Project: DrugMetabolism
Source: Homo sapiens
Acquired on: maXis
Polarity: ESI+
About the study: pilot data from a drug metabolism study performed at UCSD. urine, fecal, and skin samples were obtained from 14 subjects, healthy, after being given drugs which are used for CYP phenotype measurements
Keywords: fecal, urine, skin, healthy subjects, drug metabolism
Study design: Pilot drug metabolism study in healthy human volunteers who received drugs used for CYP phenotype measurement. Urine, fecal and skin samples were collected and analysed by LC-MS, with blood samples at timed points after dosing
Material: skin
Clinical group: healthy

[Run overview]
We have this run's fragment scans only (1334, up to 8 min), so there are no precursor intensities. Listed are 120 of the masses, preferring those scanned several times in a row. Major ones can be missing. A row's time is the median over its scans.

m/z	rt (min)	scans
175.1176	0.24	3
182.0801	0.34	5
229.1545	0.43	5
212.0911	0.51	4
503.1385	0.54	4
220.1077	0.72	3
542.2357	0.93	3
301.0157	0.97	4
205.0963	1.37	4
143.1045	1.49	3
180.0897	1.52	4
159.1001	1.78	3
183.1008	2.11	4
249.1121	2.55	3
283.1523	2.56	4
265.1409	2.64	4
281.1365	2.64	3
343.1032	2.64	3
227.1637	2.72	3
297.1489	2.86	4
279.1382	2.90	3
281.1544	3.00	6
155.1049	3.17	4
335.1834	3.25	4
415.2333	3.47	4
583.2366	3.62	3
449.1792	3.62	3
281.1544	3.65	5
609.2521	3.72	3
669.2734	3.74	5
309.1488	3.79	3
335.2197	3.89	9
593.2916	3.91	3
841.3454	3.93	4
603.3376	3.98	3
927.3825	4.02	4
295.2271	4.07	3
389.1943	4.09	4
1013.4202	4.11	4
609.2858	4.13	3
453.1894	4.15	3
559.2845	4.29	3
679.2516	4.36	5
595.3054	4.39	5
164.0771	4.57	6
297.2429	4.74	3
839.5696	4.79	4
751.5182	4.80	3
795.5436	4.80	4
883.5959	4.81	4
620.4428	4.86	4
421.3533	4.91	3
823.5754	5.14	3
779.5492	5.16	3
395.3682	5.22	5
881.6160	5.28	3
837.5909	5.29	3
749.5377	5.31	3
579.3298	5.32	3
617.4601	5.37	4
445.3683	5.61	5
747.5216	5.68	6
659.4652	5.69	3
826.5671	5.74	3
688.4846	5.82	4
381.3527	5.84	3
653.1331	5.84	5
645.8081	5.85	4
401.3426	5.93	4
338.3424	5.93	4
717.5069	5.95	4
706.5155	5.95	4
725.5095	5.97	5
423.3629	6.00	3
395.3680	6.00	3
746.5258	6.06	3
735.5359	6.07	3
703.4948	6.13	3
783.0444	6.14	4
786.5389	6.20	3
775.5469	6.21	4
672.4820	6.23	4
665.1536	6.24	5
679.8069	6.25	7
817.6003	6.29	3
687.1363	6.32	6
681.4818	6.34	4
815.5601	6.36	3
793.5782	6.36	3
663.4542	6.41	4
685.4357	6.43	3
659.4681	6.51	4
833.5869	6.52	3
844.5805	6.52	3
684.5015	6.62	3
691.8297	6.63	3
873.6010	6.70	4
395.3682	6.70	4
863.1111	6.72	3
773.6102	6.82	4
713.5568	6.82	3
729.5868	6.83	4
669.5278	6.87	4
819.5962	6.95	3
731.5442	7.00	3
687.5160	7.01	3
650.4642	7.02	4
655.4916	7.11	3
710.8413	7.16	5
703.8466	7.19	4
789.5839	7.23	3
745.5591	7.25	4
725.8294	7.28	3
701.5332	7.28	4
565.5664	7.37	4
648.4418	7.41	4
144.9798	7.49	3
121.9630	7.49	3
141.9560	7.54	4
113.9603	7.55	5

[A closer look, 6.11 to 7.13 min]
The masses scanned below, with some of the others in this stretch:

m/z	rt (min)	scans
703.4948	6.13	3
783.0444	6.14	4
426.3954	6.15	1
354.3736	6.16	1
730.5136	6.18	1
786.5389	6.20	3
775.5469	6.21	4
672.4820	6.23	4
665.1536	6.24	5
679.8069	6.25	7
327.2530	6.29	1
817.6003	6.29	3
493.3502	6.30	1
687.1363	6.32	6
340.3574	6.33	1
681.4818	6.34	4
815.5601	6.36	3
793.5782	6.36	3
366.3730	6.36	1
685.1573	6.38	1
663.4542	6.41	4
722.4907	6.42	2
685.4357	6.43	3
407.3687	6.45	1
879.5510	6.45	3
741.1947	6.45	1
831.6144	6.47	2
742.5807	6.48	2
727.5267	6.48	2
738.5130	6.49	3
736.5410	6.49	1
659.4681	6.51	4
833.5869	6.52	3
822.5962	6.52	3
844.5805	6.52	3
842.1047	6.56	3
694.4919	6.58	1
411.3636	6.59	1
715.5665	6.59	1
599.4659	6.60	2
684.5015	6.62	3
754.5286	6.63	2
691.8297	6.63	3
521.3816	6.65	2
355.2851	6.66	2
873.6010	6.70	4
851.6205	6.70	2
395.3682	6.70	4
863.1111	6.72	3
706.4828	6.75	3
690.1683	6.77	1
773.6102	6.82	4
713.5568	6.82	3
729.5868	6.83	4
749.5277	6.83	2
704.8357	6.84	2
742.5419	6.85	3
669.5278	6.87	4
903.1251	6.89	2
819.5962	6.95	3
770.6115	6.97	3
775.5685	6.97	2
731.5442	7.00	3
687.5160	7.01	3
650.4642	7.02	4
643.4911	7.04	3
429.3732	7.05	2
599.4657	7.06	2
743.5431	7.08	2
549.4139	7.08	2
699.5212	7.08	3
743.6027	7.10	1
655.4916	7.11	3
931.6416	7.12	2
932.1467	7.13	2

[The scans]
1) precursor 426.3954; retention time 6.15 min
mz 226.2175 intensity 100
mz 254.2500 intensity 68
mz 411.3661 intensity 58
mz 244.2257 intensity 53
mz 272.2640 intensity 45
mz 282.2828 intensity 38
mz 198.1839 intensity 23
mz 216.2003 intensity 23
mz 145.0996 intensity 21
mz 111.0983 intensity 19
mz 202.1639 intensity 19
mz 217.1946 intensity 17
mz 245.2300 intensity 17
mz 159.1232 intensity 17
Best ion formula, uncertain: C26H52NO3+.

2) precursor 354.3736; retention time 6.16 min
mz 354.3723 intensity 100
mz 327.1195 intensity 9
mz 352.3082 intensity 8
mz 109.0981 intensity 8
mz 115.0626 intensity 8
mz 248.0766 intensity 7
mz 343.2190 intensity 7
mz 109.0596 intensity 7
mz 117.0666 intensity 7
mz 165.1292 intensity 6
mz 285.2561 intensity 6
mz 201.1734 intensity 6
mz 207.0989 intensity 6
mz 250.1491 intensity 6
Best ion formula, uncertain: C23H48NO+. A better scan would help confirm this.

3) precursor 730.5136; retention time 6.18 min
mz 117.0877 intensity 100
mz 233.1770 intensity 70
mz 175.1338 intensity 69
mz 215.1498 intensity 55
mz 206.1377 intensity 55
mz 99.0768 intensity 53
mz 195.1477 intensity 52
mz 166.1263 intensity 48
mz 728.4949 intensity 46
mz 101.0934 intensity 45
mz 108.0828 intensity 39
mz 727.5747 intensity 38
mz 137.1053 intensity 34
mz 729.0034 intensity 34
Best ion formula, uncertain: C41H74NNaO6P+. Another ion of the same compound would help confirm this.

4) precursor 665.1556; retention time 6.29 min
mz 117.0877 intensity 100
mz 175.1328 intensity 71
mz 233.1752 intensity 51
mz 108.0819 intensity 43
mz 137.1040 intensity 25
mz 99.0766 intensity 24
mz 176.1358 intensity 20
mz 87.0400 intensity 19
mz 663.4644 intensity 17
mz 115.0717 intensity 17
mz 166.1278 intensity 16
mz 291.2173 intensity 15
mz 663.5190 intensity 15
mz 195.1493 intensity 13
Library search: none. No confident formula. Small ions: 108.0819 C7H10N+.

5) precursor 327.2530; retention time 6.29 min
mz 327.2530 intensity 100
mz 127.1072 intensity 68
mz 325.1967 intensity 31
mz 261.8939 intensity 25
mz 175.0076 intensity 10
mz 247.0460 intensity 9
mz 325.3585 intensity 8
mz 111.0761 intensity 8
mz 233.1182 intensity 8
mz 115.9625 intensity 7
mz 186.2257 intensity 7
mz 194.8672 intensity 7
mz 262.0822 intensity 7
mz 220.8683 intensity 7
Best ion formula, uncertain: C19H35O4+. A better scan would help confirm this. Some main peaks are unassigned, so the spectrum may be mixed.

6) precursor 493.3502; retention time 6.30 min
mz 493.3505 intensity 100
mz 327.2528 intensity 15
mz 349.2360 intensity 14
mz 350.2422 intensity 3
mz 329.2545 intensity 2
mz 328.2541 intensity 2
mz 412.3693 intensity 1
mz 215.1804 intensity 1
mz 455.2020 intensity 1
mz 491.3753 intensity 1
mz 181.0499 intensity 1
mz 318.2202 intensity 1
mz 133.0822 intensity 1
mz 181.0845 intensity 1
Best ion formula, uncertain: C27H50NaO6+.
Fragment ions: 493.3505: C27H50NaO6+ precursor; 349.2360: C19H34NaO4+ (loss of C8H16O2); 327.2528: C19H35O4+ (loss of C8H15NaO2); 215.1804: C16H23+; 181.0499: C9H9O4+

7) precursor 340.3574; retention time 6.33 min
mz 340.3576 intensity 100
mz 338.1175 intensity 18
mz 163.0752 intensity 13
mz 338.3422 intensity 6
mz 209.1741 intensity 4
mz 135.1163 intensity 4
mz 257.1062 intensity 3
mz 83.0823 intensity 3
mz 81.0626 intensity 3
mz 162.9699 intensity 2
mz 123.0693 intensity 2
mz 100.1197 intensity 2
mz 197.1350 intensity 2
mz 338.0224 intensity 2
Best ion formula, uncertain: C22H46NO+. A better scan would help confirm this.

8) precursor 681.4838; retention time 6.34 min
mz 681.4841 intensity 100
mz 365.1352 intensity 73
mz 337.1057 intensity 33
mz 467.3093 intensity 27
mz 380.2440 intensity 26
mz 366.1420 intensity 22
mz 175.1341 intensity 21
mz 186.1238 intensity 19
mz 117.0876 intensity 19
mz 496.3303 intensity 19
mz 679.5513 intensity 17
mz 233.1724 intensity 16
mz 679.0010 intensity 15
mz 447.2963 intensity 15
Best ion formula, uncertain: C42H67NO4P+. What was isolated is the M+1 isotope of that ion.

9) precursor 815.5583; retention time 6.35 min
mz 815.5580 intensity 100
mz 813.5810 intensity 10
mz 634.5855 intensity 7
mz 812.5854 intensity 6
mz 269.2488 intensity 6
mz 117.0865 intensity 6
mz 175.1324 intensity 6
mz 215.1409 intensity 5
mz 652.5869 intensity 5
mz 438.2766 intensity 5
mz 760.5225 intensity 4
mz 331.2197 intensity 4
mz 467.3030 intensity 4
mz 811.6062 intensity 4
Best ion formula, uncertain: C46H81NaO8P+. Another ion of the same compound would help confirm this.

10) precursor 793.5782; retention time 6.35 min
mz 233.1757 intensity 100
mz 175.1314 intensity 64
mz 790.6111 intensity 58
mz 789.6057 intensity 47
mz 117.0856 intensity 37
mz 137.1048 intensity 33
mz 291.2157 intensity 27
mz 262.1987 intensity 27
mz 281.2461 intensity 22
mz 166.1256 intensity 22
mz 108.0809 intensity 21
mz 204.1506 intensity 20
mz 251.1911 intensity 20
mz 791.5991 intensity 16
Best ion formula, uncertain: C44H83NaO8P+. Another ion of the same compound would help confirm this.

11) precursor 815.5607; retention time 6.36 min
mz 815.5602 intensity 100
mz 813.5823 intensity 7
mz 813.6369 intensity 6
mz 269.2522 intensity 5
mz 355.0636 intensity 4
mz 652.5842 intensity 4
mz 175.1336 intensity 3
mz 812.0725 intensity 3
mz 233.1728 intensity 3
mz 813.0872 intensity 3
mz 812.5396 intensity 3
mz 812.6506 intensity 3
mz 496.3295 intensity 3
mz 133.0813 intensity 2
Best ion formula, uncertain: C46H81NaO8P+. Another ion of the same compound would help confirm this.

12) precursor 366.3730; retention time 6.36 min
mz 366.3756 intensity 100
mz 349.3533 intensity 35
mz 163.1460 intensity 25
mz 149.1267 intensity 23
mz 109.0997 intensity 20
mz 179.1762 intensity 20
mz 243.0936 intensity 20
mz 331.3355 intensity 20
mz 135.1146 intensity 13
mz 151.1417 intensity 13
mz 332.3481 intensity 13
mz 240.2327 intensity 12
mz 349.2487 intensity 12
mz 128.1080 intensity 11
The ion is C24H48NO+. A better scan would help confirm this.

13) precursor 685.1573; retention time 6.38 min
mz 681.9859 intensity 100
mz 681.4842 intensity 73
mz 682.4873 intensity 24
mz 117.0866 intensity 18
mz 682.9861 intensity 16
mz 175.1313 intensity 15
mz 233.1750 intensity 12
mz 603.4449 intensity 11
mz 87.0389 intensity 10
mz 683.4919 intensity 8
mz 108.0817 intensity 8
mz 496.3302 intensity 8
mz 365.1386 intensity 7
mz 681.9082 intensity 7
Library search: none. No confident formula. Small ions: 108.0817 C7H10N+.

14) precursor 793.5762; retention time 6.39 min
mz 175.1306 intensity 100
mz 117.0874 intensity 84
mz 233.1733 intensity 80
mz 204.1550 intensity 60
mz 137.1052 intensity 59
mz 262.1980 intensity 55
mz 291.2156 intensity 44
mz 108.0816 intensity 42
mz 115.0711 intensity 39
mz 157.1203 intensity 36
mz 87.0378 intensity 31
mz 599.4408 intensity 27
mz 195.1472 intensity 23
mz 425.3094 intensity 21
Best ion formula, uncertain: C46H82O8P+. Another ion of the same compound would help confirm this. Some main peaks are unassigned, so the spectrum may be mixed.

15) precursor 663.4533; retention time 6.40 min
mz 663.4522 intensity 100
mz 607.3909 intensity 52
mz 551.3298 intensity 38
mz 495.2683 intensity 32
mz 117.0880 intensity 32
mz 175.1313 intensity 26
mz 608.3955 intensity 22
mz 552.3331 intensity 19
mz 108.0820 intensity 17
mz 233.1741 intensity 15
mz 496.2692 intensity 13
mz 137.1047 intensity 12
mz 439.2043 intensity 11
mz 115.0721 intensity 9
Tentatively Tris(2,4-di-tert-butylphenyl)phosphate, CC(C)(C)c1ccc(OP(=O)(Oc2ccc(C(C)(C)C)cc2C(C)(C)C)Oc2ccc(C(C)(C)C)cc2C(C)(C)C)c(C(C)(C)C)c1 (C42H63O4P, [M+H]+). Class: Organic phosphoric acids and derivatives.
Fragment ions: 663.4522: C42H64O4P+ precursor; 607.3909: C38H56O4P+ (loss of C4H8); 551.3298: C34H48O4P+ (loss of C8H16); 495.2683: C30H40O4P+ (loss of C12H24); 439.2043: C26H32O4P+
Chance of each structure for C42H63O4P [M+H]+: Tris(2,4-di-tert-butylphenyl)phosphate, CC(C)(C)c1ccc(OP(=O)(Oc2ccc(C(C)(C)C)cc2C(C)(C)C)Oc2ccc(C(C)(C)C)cc2C(C)(C)C)c(C(C)(C)C)c1 (0.52); tris(2,6-ditert-butylphenyl) phosphate, CC(C)(C)c1cccc(C(C)(C)C)c1OP(=O)(Oc1c(C(C)(C)C)cccc1C(C)(C)C)Oc1c(C(C)(C)C)cccc1C(C)(C)C (0.06); something else (0.42)

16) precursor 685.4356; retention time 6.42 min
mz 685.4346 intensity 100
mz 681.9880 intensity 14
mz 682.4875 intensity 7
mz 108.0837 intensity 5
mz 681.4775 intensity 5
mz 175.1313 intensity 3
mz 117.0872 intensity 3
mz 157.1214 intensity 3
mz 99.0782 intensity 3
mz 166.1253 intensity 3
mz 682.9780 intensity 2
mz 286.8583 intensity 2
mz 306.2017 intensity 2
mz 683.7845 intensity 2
Elutes with scan 15, and the two masses fit one molecule, C42H63O4P, as [M+H]+ there and [M+Na]+ here. The ion is then C42H63NaO4P+.

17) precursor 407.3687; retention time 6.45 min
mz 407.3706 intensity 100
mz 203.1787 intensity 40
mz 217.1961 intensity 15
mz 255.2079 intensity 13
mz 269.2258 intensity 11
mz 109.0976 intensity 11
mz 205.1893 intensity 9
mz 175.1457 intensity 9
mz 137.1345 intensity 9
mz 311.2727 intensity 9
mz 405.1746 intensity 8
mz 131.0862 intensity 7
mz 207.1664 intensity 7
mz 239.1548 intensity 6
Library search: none. Ranked ion formulas (unconfirmed): C30H47+, score 0.53. Under C30H47+: assigned ions: 311.2727 C23H35+, 269.2258 C20H29+, 255.2079 C19H27+, 217.1961 C16H25+, 203.1787 C15H23+, 175.1457 C13H19+, 131.0862 C10H11+.

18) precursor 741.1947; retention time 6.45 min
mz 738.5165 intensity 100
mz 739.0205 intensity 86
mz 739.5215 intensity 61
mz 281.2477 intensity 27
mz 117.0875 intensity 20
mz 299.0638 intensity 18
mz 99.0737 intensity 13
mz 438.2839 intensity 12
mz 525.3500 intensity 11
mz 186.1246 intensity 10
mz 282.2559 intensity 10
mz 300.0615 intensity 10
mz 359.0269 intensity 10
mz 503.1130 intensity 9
Likely siloxane background ion. A better scan would help confirm this.

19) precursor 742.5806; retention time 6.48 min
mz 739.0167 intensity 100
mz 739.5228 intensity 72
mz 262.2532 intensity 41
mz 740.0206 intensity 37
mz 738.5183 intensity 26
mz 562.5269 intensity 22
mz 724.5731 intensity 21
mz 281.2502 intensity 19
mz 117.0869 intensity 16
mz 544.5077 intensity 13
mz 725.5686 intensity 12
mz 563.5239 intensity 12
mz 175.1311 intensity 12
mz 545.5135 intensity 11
The ion is C42H80NO9+. Some main peaks are unassigned, so the spectrum may be mixed.

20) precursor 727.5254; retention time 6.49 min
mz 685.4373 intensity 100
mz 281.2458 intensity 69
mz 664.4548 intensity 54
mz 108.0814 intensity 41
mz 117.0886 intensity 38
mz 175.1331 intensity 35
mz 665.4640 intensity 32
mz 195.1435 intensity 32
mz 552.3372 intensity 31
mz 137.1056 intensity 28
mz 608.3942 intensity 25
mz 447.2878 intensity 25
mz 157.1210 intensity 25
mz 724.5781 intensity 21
Best ion formula, uncertain: C41H76O8P+. Another ion of the same compound would help confirm this. Some main peaks are unassigned, so the spectrum may be mixed.

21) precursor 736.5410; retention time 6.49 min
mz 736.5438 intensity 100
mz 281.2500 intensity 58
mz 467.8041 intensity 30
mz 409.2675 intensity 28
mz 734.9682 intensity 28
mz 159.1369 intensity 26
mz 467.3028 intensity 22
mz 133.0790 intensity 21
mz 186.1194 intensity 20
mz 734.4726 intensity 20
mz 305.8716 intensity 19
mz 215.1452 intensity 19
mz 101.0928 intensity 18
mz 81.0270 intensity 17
Best ion formula, uncertain: C44H75NNaO6+. Another ion of the same compound would help confirm this.

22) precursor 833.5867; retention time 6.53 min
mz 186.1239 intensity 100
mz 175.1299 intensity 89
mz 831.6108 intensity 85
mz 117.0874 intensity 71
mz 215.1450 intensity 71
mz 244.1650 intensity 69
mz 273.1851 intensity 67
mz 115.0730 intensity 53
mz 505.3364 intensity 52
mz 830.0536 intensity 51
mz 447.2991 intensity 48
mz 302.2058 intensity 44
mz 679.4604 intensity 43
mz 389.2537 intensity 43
Best ion formula, uncertain: C48H83NO8P+. What was isolated is the M+1 isotope of that ion.

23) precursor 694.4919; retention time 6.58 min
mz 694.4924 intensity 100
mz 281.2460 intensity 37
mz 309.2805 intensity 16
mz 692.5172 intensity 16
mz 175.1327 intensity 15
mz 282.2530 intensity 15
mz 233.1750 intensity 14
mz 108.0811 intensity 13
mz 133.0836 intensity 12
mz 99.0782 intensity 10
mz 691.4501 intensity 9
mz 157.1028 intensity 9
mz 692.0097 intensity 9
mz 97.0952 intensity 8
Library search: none. No confident formula. Small ions: 108.0811 C7H10N+.

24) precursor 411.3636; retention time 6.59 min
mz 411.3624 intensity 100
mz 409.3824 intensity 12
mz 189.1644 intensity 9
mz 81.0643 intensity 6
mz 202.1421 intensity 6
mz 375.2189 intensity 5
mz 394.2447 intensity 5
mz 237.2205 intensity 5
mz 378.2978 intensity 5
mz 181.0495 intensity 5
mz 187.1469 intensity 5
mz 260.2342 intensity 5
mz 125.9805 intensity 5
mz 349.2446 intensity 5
Best ion formula, uncertain: C29H47O+. A better scan would help confirm this.

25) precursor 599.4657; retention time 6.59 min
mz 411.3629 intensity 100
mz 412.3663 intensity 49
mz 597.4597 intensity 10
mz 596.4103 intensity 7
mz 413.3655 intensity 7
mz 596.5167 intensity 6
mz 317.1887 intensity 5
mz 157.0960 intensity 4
Best ion formula, uncertain: C38H63O5+. A better scan would help confirm this.
Fragment ions: 411.3629: C29H47O+ (loss of C9H16O4); 317.1887: C23H25O+
Chance of each structure for C38H62O5 [M+H]+: CCC(CCC(C)C1CCC2C3C(=O)C=C4CC(OC(=O)CCCCCCCC(=O)O)CCC4(C)C3CCC12C)C(C)C (in silico) (0.10); something else (0.90)

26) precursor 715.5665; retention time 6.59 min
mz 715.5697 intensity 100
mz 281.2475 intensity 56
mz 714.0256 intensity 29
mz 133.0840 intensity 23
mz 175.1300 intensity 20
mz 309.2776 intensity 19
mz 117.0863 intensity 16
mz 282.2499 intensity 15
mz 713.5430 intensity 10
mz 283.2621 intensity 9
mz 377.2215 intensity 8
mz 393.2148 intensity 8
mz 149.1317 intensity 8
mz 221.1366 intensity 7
Best ion formula, uncertain: C44H76NO6+. What was isolated is the M+1 isotope of that ion.

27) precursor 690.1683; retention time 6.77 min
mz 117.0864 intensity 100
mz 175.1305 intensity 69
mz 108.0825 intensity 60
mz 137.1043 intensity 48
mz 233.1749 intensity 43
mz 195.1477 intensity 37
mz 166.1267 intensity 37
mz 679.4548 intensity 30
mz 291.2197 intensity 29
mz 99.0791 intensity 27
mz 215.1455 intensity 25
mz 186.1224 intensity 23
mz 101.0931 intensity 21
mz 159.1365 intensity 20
Best formula C28H29FN7O11P as [M+H]+; not identified further.
Fragment ions: 215.1455: C12H20FO2+; 159.1365: C9H19O2+; 108.0825: C4H11FNO+; 99.0791: C6H11O+

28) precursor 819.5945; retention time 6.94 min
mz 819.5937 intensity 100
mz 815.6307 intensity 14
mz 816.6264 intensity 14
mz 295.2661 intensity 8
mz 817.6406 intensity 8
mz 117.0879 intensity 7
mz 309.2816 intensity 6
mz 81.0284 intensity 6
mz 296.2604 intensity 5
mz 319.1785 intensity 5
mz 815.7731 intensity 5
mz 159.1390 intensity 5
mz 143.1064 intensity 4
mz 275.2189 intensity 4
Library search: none. No confident formula. Small ions: 159.1390 C9H19O2+.

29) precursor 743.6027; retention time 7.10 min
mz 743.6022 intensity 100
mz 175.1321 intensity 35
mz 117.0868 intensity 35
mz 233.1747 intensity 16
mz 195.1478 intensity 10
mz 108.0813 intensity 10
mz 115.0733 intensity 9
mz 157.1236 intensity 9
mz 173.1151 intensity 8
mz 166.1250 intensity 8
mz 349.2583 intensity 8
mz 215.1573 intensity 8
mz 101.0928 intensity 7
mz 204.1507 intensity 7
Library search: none. No confident formula. Small ions: 108.0813 C7H10N+.

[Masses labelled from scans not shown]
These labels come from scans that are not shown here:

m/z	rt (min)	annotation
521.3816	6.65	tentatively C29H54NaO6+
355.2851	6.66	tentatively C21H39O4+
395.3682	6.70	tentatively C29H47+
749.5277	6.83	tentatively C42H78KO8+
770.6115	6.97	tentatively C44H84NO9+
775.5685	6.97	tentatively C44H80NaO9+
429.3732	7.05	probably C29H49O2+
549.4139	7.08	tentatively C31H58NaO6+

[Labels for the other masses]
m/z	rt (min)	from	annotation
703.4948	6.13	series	probably an ethoxylated polymer, in a series with steps of C2H4O
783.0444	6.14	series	probably an ethoxylated polymer, in a series with steps of C2H4O
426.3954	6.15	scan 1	tentatively C26H52NO3+
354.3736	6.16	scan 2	tentatively C23H48NO+
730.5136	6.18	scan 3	tentatively C41H74NNaO6P+
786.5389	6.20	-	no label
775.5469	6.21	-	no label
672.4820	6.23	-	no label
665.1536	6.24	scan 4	no label
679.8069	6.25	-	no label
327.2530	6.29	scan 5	tentatively C19H35O4+ (the spectrum may be mixed)
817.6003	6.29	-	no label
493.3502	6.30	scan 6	tentatively C27H50NaO6+
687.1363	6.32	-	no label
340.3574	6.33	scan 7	tentatively C22H46NO+
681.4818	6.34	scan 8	perhaps an isotope peak of C42H67NO4P+, in a PEG-type series, so probably a contaminant
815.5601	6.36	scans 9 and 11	tentatively C46H81NaO8P+
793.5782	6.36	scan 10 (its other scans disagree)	tentatively C44H83NaO8P+
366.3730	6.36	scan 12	probably C24H48NO+
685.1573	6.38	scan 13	no label
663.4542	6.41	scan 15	tentatively Tris(2,4-di-tert-butylphenyl)phosphate, C42H63O4P [M+H]+, usually a lab contaminant
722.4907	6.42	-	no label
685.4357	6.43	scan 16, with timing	probably [M+Na]+ of the molecule that gives 663.4542 (tentatively Tris(2,4-di-tert-butylphenyl)phosphate), usually a lab contaminant
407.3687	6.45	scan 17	no label
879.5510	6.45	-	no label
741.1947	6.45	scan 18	probably a siloxane background ion
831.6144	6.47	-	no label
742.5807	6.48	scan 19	probably C42H80NO9+ (the spectrum may be mixed)
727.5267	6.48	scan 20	tentatively C41H76O8P+ (the spectrum may be mixed)
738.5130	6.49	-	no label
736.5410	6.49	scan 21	tentatively C44H75NNaO6+
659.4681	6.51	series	probably an ethoxylated polymer, in a series with steps of C2H4O
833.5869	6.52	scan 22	perhaps an isotope peak of C48H83NO8P+
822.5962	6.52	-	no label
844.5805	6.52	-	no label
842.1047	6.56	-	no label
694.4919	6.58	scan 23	no label
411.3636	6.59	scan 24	tentatively C29H47O+
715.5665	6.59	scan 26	perhaps an isotope peak of C44H76NO6+
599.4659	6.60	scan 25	tentatively C38H63O5+
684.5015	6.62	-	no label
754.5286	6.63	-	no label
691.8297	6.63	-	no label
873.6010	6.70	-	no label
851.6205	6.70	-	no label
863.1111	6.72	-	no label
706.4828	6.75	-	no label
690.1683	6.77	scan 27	probably C28H29FN7O11P [M+H]+
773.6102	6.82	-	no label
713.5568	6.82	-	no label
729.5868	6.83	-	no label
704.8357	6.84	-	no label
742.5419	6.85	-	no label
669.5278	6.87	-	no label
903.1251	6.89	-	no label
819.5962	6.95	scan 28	no label
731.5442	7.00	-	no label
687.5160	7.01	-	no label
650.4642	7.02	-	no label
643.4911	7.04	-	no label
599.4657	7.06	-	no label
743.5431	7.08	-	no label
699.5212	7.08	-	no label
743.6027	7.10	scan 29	no label
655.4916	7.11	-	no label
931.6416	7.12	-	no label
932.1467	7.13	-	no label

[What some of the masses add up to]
- At 6.41 min, 2 masses probably come from one molecule, tentatively Tris(2,4-di-tert-butylphenyl)phosphate (C42H63O4P), usually a lab contaminant: 663.4542 [M+H]+ and 685.4357 [M+Na]+.